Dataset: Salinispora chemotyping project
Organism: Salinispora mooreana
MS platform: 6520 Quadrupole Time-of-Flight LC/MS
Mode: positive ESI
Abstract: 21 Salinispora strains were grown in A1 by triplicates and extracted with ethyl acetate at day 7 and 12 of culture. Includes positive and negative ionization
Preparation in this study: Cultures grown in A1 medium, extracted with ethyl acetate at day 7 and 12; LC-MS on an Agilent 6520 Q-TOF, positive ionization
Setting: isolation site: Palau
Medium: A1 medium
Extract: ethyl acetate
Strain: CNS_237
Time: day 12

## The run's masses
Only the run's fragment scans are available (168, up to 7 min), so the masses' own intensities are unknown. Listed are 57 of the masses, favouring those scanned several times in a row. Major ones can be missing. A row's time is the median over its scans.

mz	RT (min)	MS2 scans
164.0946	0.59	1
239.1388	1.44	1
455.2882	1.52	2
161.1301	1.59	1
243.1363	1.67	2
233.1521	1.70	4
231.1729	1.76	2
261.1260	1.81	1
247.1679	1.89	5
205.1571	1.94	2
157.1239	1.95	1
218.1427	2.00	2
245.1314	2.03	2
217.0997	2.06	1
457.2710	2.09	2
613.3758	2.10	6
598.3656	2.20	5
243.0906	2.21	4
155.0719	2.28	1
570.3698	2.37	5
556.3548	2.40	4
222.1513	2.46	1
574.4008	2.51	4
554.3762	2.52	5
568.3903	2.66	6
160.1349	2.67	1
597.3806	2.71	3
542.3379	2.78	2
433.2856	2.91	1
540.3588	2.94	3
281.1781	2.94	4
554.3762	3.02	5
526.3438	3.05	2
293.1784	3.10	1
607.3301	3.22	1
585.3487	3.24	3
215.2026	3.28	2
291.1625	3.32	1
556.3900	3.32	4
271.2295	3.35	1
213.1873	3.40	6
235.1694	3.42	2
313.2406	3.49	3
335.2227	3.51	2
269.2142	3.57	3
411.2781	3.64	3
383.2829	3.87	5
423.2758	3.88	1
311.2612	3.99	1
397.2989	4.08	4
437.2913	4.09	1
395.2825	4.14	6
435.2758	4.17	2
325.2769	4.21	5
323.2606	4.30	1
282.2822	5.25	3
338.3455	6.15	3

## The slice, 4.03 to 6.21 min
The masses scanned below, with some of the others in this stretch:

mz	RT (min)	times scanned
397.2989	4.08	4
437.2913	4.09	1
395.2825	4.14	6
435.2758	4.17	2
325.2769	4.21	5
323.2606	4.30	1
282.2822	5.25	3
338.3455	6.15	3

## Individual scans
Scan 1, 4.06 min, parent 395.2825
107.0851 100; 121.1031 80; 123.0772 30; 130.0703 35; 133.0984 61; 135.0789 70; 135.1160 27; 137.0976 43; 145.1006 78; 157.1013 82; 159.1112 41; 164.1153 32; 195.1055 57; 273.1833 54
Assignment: Fragments with one fitting formula: 157.1013 C12H13+, 145.1006 C11H13+, 107.0851 C8H11+.

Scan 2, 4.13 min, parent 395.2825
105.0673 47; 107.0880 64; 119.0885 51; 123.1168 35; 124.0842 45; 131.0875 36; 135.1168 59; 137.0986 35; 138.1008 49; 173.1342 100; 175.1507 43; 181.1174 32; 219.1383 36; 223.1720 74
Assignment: Ion formula probably C23H39O5+. A better scan would help confirm this. Much of the strong signal is not assigned to this ion.

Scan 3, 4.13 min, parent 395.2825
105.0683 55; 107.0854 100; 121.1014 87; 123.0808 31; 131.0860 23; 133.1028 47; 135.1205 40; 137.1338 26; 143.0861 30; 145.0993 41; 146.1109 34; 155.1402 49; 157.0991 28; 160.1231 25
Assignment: Ion formula probably C23H39O5+. Much of the strong signal is not assigned to this ion.

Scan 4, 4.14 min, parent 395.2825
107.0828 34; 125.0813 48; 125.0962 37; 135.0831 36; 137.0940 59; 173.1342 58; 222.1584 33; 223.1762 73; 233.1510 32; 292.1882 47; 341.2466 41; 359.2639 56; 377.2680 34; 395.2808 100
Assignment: Ion formula probably C23H39O5+. A better scan would help confirm this. Much of the strong signal is not assigned to this ion.

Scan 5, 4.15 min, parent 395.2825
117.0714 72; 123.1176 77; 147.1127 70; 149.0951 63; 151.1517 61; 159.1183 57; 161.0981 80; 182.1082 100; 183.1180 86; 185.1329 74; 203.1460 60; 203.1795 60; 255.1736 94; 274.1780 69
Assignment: Ion formula probably C23H39O5+. A better scan would help confirm this. Much of the strong signal is not assigned to this ion.

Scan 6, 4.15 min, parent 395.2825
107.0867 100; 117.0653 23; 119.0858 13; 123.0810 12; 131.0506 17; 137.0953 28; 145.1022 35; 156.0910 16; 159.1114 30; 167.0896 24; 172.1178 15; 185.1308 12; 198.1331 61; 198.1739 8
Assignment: Ion formula probably C23H39O5+. A better scan would help confirm this.

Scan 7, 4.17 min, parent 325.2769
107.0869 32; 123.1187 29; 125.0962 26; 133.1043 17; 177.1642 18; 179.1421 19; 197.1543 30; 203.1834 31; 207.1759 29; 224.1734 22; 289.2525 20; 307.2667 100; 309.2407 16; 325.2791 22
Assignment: Ion formula probably C20H37O3+. A better scan would help confirm this.

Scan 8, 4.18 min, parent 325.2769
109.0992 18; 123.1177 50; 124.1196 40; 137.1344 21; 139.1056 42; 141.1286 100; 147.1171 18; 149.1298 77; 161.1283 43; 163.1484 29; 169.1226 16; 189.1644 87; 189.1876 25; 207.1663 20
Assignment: Ion formula probably C20H37O3+. A better scan would help confirm this. Much of the strong signal is not assigned to this ion.

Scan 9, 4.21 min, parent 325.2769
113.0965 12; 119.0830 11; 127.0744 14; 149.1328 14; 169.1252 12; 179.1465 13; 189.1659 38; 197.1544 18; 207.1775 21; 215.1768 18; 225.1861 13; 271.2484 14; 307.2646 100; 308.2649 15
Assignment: C20H37O3+; most likely C20H36O3 as [M+H]+. No structure assigned. A better scan would help confirm this.
Peak formulas, by exact mass: 307.2646 = C20H35O2+ (H2O lost); 225.1861 = C14H25O2+; 197.1544 = C12H21O2+; 149.1328 = C11H17+; 127.0744 = C7H11O2+; 113.0965 = C7H13O+
Ranked candidates for C20H36O3 [M+H]+: CC1CCC2C(C)(C)C(O)CCC2(C)C12CCC(C)(CCO)O2 (26%); CC(C)C1CCC(C)(CC2COC(C)(C)O2)C1CCC=CCO (3%); CCC(O)(CC)COCC(C)(C)C1CCC2C(=O)CCCC21C (3%); not listed (68%)

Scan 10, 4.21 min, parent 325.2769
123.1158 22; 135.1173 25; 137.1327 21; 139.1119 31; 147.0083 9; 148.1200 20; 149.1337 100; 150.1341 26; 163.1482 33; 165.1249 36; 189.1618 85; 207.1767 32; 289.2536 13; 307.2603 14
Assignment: Ion formula probably C20H37O3+. A better scan would help confirm this.

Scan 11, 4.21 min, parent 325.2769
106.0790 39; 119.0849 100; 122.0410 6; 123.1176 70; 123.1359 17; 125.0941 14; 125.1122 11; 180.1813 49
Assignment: Ion formula probably C20H37O3+. A better scan would help confirm this.
Peak formulas, by exact mass: 123.1176 = C9H15+; 119.0849 = C9H11+
Ranked candidates for C20H36O3 [M+H]+: CC1CCC2C(C)(C)C(O)CCC2(C)C12CCC(C)(CCO)O2 (23%); CC(C)C1CCC(C)(CC2COC(C)(C)O2)C1CCC=CCO (3%); not listed (74%)

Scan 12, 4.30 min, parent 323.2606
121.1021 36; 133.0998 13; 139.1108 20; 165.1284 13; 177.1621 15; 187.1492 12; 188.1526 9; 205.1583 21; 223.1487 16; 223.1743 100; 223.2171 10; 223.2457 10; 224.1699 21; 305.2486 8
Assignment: Ion formula probably C20H35O3+. A better scan would help confirm this. Much of the strong signal is not assigned to this ion.

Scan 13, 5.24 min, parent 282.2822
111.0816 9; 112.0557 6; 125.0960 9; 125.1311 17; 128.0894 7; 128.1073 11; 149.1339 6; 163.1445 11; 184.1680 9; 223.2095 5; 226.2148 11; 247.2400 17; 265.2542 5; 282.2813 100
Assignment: Losses from the precursor: NH3 to 265.2542.

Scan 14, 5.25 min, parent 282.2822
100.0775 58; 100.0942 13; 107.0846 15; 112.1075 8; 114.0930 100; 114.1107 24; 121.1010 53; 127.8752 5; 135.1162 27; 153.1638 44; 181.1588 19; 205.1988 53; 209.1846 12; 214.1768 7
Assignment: The ion is C18H36NO+. A better scan would help confirm this. Much of the strong signal is not assigned to this ion.

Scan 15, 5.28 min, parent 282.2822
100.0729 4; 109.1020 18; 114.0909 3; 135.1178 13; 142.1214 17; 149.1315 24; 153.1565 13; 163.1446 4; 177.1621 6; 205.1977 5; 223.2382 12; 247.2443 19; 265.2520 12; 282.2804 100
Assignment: Ion formula probably C18H36NO+. A better scan would help confirm this.

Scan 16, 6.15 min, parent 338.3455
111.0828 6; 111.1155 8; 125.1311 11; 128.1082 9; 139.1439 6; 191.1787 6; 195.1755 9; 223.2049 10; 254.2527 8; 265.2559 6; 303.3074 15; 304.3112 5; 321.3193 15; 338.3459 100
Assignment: Losses from the precursor: H2O + NH3 to 303.3074. Fragments with one fitting formula: 125.1311 C9H17+, 111.1155 C8H15+.

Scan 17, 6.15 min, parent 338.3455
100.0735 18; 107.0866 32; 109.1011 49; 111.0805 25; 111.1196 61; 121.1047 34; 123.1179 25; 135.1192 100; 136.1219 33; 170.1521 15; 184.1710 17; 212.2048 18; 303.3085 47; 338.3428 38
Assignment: The ion is C22H44NO+. A better scan would help confirm this. Much of the strong signal is not assigned to this ion.

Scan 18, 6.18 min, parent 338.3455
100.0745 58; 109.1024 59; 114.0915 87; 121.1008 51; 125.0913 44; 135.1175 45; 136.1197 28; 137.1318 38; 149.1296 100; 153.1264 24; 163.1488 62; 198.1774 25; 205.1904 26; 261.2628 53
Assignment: Ion formula probably C22H44NO+. A better scan would help confirm this.

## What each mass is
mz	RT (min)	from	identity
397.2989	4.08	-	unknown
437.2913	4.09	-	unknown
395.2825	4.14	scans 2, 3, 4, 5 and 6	tentatively C23H39O5+ (the spectrum may be mixed)
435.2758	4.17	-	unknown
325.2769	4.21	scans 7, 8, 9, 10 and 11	probably C20H36O3 [M+H]+
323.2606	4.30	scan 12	tentatively C20H35O3+ (the spectrum may be mixed)
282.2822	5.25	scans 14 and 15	probably C18H36NO+ (the spectrum may be mixed)
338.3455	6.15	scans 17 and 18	probably C22H44NO+ (the spectrum may be mixed)